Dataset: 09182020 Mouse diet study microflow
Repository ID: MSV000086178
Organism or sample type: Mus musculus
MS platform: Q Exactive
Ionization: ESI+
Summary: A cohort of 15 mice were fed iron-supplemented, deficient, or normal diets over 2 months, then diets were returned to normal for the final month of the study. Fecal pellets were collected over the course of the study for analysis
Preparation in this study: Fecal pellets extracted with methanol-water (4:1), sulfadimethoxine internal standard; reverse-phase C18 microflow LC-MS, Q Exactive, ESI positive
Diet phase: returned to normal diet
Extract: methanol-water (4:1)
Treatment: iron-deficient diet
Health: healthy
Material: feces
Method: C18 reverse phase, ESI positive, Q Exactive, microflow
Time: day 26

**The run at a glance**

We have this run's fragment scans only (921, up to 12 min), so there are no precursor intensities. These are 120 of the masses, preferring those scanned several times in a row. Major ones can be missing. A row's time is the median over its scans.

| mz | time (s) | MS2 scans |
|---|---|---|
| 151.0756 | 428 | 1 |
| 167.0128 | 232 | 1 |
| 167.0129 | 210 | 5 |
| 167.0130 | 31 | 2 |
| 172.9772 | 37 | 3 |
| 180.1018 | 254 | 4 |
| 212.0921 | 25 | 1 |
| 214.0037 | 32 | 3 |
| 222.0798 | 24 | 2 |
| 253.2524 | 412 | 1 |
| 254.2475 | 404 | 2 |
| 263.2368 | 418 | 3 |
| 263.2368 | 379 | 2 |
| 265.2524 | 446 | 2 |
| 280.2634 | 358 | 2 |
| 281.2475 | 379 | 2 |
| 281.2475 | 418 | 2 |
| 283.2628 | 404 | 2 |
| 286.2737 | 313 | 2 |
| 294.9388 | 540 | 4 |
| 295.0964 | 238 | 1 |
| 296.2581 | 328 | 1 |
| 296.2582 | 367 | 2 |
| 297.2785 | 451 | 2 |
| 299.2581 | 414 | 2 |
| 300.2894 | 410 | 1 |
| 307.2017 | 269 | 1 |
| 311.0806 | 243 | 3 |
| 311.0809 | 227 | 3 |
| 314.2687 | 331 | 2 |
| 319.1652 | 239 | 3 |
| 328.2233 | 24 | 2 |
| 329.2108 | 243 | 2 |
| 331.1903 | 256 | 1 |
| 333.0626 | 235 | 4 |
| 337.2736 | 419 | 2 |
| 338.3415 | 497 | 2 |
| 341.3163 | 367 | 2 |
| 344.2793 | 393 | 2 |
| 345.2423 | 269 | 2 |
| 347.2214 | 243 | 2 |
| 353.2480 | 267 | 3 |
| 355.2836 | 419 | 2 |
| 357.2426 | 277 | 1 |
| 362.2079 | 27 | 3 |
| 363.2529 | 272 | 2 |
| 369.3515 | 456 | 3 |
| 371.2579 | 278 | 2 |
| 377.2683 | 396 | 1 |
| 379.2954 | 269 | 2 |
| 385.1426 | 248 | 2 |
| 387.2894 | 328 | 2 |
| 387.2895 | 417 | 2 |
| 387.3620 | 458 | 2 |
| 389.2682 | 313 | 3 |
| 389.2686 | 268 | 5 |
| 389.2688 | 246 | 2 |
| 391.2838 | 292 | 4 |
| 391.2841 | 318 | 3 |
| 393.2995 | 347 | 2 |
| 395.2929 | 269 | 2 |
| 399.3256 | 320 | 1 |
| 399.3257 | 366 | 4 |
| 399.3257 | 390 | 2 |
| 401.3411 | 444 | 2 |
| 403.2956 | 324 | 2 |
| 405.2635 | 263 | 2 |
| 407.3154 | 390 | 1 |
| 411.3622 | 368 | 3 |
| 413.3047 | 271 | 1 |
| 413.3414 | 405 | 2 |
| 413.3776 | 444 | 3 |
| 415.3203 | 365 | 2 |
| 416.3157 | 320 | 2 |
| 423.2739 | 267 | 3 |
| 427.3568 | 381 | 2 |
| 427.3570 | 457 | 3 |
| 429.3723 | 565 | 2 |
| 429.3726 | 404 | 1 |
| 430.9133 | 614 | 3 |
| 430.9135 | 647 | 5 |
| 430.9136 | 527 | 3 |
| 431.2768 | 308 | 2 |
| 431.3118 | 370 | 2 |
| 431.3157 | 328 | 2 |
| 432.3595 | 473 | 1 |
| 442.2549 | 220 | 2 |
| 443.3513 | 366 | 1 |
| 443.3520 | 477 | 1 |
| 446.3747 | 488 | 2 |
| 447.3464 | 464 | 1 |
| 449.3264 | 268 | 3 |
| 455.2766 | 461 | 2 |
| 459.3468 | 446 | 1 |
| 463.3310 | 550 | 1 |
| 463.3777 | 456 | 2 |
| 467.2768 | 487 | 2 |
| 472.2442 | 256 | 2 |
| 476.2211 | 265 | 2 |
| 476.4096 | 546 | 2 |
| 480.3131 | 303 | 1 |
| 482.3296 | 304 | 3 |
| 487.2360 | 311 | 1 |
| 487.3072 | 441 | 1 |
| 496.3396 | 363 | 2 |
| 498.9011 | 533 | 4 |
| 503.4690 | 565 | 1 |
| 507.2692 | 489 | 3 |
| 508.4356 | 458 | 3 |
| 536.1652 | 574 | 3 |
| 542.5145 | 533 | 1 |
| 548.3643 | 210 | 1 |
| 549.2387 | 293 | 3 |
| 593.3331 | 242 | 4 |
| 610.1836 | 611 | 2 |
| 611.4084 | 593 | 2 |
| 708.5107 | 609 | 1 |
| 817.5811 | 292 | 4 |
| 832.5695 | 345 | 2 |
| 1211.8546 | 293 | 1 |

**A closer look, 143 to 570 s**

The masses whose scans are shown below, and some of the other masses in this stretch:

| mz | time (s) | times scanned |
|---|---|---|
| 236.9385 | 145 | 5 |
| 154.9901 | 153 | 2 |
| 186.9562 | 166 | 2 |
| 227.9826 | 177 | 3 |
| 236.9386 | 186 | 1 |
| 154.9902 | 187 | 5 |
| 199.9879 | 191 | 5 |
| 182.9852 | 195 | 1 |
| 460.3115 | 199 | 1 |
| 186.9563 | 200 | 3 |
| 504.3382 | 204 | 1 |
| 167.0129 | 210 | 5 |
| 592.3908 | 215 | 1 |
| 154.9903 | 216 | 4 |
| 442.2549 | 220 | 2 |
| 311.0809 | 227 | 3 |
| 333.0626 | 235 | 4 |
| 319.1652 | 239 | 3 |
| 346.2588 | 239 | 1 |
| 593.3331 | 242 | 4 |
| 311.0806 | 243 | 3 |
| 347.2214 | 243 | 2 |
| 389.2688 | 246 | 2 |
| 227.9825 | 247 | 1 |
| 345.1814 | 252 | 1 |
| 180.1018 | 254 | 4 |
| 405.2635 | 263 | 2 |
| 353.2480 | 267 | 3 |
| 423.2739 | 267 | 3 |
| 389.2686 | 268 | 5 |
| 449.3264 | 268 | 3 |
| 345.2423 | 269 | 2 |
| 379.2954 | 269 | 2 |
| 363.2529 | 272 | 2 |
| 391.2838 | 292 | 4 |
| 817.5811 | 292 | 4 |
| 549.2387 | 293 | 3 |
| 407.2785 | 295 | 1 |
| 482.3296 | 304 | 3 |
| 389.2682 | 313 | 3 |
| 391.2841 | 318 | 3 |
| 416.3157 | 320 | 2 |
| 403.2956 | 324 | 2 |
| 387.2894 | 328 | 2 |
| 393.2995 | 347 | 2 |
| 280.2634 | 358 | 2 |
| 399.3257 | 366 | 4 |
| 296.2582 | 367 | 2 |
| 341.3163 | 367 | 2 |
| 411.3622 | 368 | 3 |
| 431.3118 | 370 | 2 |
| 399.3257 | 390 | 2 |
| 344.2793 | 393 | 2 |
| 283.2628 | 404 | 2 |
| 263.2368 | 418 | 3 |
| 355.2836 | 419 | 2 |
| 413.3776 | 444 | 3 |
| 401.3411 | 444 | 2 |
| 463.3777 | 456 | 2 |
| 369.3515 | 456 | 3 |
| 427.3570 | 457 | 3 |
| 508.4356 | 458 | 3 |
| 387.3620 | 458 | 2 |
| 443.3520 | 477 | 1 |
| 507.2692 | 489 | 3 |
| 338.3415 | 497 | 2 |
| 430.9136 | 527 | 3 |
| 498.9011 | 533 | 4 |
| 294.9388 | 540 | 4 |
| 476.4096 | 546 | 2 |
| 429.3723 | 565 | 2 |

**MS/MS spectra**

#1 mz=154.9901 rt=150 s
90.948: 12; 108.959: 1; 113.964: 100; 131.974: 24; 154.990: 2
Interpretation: Reads as inorganic or metal-containing ion. Estimated probability 0.80.

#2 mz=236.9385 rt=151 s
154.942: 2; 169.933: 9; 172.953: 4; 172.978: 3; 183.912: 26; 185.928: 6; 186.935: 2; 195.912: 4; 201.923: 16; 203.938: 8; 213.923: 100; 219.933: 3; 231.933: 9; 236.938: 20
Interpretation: Reads as inorganic or metal-containing ion. Estimated probability 0.80.

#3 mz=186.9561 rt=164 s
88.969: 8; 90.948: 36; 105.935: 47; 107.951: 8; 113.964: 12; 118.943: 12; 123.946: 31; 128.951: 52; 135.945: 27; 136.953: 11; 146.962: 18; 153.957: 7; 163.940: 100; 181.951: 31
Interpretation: Reads as inorganic or metal-containing ion. Estimated probability 0.80.

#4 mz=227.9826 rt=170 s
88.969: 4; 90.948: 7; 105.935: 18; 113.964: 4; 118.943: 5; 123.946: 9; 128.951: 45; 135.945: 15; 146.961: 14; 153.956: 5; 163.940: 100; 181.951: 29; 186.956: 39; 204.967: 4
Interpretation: Reads as inorganic or metal-containing ion. Estimated probability 0.80.

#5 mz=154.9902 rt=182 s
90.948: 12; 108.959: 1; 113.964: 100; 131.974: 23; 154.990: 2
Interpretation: Reads as inorganic or metal-containing ion. Estimated probability 0.80.

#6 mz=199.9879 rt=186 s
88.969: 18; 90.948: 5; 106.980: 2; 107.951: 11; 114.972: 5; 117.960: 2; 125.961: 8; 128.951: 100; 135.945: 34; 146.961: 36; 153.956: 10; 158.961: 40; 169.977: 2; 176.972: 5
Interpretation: Reads as inorganic or metal-containing ion. Estimated probability 0.80.

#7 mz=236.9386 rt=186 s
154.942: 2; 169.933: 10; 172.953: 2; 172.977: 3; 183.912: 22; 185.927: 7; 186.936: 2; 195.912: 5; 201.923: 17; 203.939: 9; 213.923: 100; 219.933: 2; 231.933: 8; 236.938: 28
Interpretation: Reads as inorganic or metal-containing ion. Estimated probability 0.80.

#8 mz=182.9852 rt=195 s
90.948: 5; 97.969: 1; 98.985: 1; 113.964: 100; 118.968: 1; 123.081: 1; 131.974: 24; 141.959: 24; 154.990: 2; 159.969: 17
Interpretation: Reads as inorganic or metal-containing ion. Estimated probability 0.80.

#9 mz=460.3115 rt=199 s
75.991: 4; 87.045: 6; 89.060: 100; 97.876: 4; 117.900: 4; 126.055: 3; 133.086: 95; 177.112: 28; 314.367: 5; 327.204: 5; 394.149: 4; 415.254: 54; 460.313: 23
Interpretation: [M+NH4]+ of C20H42O10; best candidate, uncertain: PEG-10EO, CCOCCOCCOCCOCCOCCOCCOCCOCCOCCO. Estimated probability 0.53.
Fragment ions:
- 87.045 C4H7O2+
- 89.060 C4H9O2+
- 133.086 C6H13O3+
- 177.112 C8H17O4+
- 415.254 C18H39O10+ (loss of C2H7N)
- 460.313 C20H46NO10+ precursor
Structure candidates for C20H42O10 [M+NH4]+, most likely first:
- PEG-10EO, CCOCCOCCOCCOCCOCCOCCOCCOCCOCCO 53%
- something else 47%

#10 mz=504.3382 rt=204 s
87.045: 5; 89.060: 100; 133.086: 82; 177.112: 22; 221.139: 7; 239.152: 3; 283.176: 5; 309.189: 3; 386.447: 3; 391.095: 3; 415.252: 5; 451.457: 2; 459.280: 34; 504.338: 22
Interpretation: [M+NH4]+ of C22H46O11; best candidate, uncertain: CCOCCOCCOCCOCCOCCOCCOCCOCCOCCOCCO. Estimated probability 0.64.
Fragment ions:
- 87.045 C4H7O2+
- 89.060 C4H9O2+
- 133.086 C6H13O3+
- 177.112 C8H17O4+
- 221.139 C10H21O5+
- 283.176 C12H27O7+
- 459.280 C20H43O11+ (loss of C2H7N)
- 504.338 C22H50NO11+ precursor
Structure candidates for C22H46O11 [M+NH4]+, most likely first:
- CCOCCOCCOCCOCCOCCOCCOCCOCCOCCOCCO 64%
- OCCOCCOCCOCCOCCCCOCCOCCOCCOCCOCCO 3%
- something else 33%

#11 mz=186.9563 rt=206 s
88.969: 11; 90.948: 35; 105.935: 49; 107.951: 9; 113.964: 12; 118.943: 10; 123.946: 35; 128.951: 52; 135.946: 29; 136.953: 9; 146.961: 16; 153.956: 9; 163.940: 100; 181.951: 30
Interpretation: Reads as inorganic or metal-containing ion. Estimated probability 0.80.

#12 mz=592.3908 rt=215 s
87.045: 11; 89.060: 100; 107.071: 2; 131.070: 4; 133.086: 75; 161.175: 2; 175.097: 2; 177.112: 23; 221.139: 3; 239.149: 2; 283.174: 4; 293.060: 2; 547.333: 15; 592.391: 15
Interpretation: Ion C26H58NO13+, likely [M+NH4]+ of C26H54O13; structure open. Estimated probability 0.77. Likely class: Organooxygen compounds.
Fragment ions:
- 87.045 C4H7O2+
- 89.060 C4H9O2+
- 131.070 C6H11O3+
- 133.086 C6H13O3+
- 177.112 C8H17O4+
- 547.333 C24H51O13+ (loss of C2H7N)
- 592.391 C26H58NO13+ precursor
Structure candidates for C26H54O13 [M+NH4]+, most likely first:
- CCOCCOCCOCCOCCOCCOCCOCCOCCOCCOCCOCCOCCO 43%
- OCCOCCOCCOCCOCCOCCCCOCCOCCOCCOCCOCCOCCO 5%
- something else 52%

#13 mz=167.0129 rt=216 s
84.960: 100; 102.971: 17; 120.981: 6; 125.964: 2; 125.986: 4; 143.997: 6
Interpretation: Reads as inorganic or metal-containing ion. Estimated probability 0.80.

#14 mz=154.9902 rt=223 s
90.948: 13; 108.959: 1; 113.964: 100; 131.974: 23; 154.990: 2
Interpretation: Reads as inorganic or metal-containing ion. Estimated probability 0.80.

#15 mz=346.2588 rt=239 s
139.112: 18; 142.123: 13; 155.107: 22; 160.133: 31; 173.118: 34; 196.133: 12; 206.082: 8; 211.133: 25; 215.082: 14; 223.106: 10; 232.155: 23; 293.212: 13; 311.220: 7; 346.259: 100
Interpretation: Ion C18H36NO5+, likely [M+H]+ of C18H35NO5; structure open. Estimated probability 0.82.
Fragment ions:
- 139.112 C9H15O+
- 142.123 C8H16NO+
- 155.107 C9H15O2+
- 160.133 C8H18NO2+
- 173.118 C9H17O3+
- 232.155 C11H22NO4+
- 293.212 C18H29O3+ (loss of 2 H2O + NH3)
- 346.259 C18H36NO5+ precursor

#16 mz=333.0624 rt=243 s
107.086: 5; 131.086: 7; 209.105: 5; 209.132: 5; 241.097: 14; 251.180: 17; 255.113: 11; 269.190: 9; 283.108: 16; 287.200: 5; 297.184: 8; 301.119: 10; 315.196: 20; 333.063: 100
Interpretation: The ion is C12H14N4NaO4S+. Another ion of the same compound would help confirm this.

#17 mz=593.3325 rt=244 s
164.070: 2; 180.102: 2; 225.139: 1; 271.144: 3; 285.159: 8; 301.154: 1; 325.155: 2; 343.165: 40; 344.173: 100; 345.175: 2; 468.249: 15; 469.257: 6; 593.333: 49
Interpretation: Ion C33H45N4O6+, likely [M+H]+ of C33H44N4O6; structure open. Estimated probability 0.74. Likely class: Tetrapyrroles and derivatives.
Fragment ions:
- 285.159 C17H21N2O2+
- 343.165 C19H23N2O4+
- 344.173 C19H24N2O4+•
- 468.249 C26H34N3O5+
- 593.333 C33H45N4O6+ precursor
Structure candidates for C33H44N4O6 [M+H]+, most likely first:
- CCC1=C(C)C(Cc2[nH]c(C=C3N=C(CC4NC(=O)C(C)C4CC)C(C)=C3CCC(=O)O)c(CCC(=O)O)c2C)NC1=O (in silico) 16%
- something else 84%

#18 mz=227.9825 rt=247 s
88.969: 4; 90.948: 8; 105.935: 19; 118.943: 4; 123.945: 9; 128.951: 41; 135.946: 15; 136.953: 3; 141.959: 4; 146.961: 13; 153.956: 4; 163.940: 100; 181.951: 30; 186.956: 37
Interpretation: Reads as inorganic or metal-containing ion. Estimated probability 0.80.

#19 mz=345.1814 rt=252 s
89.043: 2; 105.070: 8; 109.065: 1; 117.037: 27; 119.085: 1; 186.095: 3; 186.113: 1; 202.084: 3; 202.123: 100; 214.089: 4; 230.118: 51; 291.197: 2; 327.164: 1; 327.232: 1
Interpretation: Low-mass fragments fit 105.070 C8H9+. Formula candidates: C19H25N2O4+ 0.31.

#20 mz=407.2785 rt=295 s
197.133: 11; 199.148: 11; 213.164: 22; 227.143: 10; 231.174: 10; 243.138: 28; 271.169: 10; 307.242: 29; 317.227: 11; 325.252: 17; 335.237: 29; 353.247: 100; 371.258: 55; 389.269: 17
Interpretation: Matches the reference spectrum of 3-alpha-7-beta-12-keto. Formula C24H38O5, ion [M+H]+, structure CC(CCC(=O)O)C1CCC2C3C(O)CC4CC(O)CCC4(C)C3CC(=O)C12C.
Fragment ions:
- 197.133 C15H17+
- 199.148 C15H19+
- 213.164 C16H21+
- 231.174 C16H23O+
- 307.242 C23H31+
- 317.227 C24H29+
- 325.252 C23H33O+
- 335.237 C24H31O+
- 353.247 C24H33O2+ (loss of 3 H2O)
- 371.258 C24H35O3+ (loss of 2 H2O)
- 389.269 C24H37O4+ (loss of H2O)

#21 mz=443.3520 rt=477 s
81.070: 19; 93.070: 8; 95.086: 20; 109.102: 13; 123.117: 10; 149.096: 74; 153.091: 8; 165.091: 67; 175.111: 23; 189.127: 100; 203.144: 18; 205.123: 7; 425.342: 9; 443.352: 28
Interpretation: The ion is C29H47O3+. Estimated probability 0.98.
Fragment ions:
- 81.070 C6H9+
- 93.070 C7H9+
- 95.086 C7H11+
- 109.102 C8H13+
- 123.117 C9H15+
- 149.096 C10H13O+
- 153.091 C9H13O2+
- 165.091 C10H13O2+
- 175.111 C12H15O+
- 189.127 C13H17O+
- 203.144 C14H19O+
- 205.123 C13H17O2+
- 425.342 C29H45O2+ (loss of H2O)
- 443.352 C29H47O3+ precursor

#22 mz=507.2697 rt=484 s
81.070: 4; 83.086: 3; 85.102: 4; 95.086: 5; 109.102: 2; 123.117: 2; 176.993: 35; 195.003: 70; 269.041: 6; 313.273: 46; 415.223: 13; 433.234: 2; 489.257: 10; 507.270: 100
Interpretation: Lipid LPG 16:0 (C22H45O9P, [M+Na]+); chains and positions are not fixed. Estimated probability 0.93.
Fragment ions:
- 81.070 C6H9+
- 85.102 C6H13+
- 95.086 C7H11+
- 176.993 C3H7NaO5P+
- 195.003 C3H9NaO6P+
- 269.041 C6H15NaO8P+
- 313.273 C19H37O3+
- 415.223 C19H37NaO6P+ (loss of C3H8O3)
- 507.270 C22H45NaO9P+ precursor

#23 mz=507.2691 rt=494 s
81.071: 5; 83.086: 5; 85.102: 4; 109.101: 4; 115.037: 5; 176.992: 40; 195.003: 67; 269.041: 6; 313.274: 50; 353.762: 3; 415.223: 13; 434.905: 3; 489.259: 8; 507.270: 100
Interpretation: Lipid LPG 16:0 (C22H45O9P, [M+Na]+); chains and positions are not fixed. Estimated probability 0.93.
Fragment ions:
- 81.071 C6H9+
- 83.086 C6H11+
- 85.102 C6H13+
- 109.101 C8H13+
- 115.037 C3H8NaO3+
- 176.992 C3H7NaO5P+
- 195.003 C3H9NaO6P+
- 269.041 C6H15NaO8P+
- 313.274 C19H37O3+
- 415.223 C19H37NaO6P+ (loss of C3H8O3)
- 489.259 C22H43NaO8P+ (loss of H2O)
- 507.270 C22H45NaO9P+ precursor

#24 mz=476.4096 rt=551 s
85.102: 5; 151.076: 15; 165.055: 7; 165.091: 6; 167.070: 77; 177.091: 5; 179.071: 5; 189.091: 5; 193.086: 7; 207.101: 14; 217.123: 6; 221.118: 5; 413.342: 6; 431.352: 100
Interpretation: Level 4: C30H53NO3 | [M+H]+.
Fragment ions:
- 85.102 C6H13+
- 151.076 C9H11O2+
- 165.055 C9H9O3+
- 165.091 C10H13O2+
- 167.070 C9H11O3+
- 177.091 C11H13O2+
- 179.071 C10H11O3+
- 189.091 C12H13O2+
- 193.086 C11H13O3+
- 207.101 C12H15O3+
- 217.123 C14H17O2+
- 221.118 C13H17O3+
- 413.342 C28H45O2+
- 431.352 C28H47O3+ (loss of C2H7N)

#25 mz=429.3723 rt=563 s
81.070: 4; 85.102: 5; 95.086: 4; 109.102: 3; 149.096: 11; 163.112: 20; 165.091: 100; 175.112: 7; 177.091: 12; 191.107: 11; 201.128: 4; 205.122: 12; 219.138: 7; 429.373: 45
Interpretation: The ion is C29H49O2+. Estimated probability 0.98.
Fragment ions:
- 81.070 C6H9+
- 85.102 C6H13+
- 95.086 C7H11+
- 149.096 C10H13O+
- 163.112 C11H15O+
- 165.091 C10H13O2+
- 175.112 C12H15O+
- 177.091 C11H13O2+
- 191.107 C12H15O2+
- 205.122 C13H17O2+
- 219.138 C14H19O2+
- 429.373 C29H49O2+ precursor

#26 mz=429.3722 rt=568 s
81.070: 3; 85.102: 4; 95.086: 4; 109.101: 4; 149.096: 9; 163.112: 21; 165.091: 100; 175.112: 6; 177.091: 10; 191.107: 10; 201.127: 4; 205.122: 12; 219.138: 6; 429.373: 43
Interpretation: The ion is C29H49O2+. Estimated probability 0.98.
Fragment ions:
- 95.086 C7H11+
- 149.096 C10H13O+
- 163.112 C11H15O+
- 165.091 C10H13O2+
- 175.112 C12H15O+
- 177.091 C11H13O2+
- 191.107 C12H15O2+
- 201.127 C14H17O+
- 205.122 C13H17O2+
- 219.138 C14H19O2+
- 429.373 C29H49O2+ precursor

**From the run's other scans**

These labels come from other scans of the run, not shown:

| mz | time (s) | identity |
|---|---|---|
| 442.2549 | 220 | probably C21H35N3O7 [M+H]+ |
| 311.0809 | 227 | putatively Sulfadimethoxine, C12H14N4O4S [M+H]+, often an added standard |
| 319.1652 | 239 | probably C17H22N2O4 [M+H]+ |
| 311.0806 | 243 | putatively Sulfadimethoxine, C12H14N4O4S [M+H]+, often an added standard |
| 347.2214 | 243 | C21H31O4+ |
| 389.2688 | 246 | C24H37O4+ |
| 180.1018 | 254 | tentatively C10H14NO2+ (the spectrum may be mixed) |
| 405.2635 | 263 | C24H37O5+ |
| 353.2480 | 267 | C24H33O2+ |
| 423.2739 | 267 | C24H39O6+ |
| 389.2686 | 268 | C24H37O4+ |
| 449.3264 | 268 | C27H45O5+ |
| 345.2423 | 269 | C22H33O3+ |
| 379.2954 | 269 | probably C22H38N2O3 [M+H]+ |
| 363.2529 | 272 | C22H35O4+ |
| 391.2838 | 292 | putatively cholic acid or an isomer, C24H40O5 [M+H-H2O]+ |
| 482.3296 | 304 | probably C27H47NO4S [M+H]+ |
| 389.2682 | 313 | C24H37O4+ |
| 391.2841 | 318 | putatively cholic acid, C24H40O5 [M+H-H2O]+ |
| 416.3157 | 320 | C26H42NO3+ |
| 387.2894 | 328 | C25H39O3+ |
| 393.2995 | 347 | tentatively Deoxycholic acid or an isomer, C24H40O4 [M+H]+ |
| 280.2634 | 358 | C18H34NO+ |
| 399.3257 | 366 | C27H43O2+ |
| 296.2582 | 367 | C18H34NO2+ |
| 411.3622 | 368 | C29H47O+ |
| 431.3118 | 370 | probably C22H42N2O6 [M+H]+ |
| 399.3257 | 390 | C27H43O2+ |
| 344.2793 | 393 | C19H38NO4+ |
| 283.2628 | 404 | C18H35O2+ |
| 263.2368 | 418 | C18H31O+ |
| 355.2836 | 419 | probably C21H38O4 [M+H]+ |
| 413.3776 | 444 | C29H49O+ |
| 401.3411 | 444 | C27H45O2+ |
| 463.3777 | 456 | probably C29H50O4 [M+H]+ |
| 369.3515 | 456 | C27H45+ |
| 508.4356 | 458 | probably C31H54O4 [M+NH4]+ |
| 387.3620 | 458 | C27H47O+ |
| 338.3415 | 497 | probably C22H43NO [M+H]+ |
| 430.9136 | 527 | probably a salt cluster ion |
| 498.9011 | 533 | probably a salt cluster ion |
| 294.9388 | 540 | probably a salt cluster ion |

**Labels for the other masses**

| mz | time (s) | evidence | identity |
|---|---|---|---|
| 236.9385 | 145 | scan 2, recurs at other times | probably an inorganic or metal-containing ion (perhaps background, or a peak's tail) |
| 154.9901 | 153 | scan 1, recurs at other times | probably an inorganic or metal-containing ion (perhaps background, or a peak's tail) |
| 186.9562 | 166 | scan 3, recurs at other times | probably an inorganic or metal-containing ion (perhaps background, or a peak's tail) |
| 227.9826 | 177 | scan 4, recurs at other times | probably an inorganic or metal-containing ion (perhaps background, or a peak's tail) |
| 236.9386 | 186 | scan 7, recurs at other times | probably an inorganic or metal-containing ion (perhaps background, or a peak's tail) |
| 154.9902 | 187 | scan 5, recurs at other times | probably an inorganic or metal-containing ion (perhaps background, or a peak's tail) |
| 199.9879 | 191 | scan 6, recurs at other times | probably an inorganic or metal-containing ion (perhaps background, or a peak's tail) |
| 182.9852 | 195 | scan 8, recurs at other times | probably an inorganic or metal-containing ion (perhaps background, or a peak's tail) |
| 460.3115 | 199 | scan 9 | tentatively PEG-10EO, C20H42O10 [M+NH4]+, usually a lab contaminant |
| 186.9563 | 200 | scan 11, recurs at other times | probably an inorganic or metal-containing ion (perhaps background, or a peak's tail) |
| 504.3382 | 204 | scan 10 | tentatively CCOCCOCCOCCOCCOCCOCCOCCOCCOCCOCCO, C22H46O11 [M+NH4]+, usually a lab contaminant |
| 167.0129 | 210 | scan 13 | probably an inorganic or metal-containing ion |
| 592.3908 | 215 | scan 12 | probably C26H54O13 [M+NH4]+ |
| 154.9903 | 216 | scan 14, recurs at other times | probably an inorganic or metal-containing ion (perhaps background, or a peak's tail) |
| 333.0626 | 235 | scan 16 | probably C12H14N4NaO4S+ |
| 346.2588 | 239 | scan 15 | probably C18H35NO5 [M+H]+ |
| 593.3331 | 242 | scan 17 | probably C33H44N4O6 [M+H]+ |
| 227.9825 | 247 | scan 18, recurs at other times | probably an inorganic or metal-containing ion (perhaps background, or a peak's tail) |
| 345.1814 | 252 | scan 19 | unlabelled |
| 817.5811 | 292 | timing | probably [2M+H]+ of the molecule that gives 391.2838 (putatively cholic acid or an isomer) |
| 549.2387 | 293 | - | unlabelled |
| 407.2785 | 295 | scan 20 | putatively 3-alpha-7-beta-12-keto, C24H38O5 [M+H]+ |
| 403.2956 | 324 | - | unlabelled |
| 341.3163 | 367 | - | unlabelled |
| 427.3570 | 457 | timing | probably [M+H-2H2O]+ of the molecule that gives 463.3777 (C29H50O4) |
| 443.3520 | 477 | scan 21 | C29H47O3+ |
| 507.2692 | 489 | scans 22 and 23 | LPG 16:0, C22H45O9P [M+Na]+ |
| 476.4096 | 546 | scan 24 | probably C30H53NO3 [M+H]+ |
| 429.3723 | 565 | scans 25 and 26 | C29H49O2+ |

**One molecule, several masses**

- At 292 s, 2 masses probably come from one molecule, putatively cholic acid or an isomer (C24H40O5): 391.2838 [M+H-H2O]+ and 817.5811 [2M+H]+.
- At 456 s, 2 masses probably come from one molecule, C29H50O4: 463.3777 [M+H]+ and 427.3570 [M+H-2H2O]+.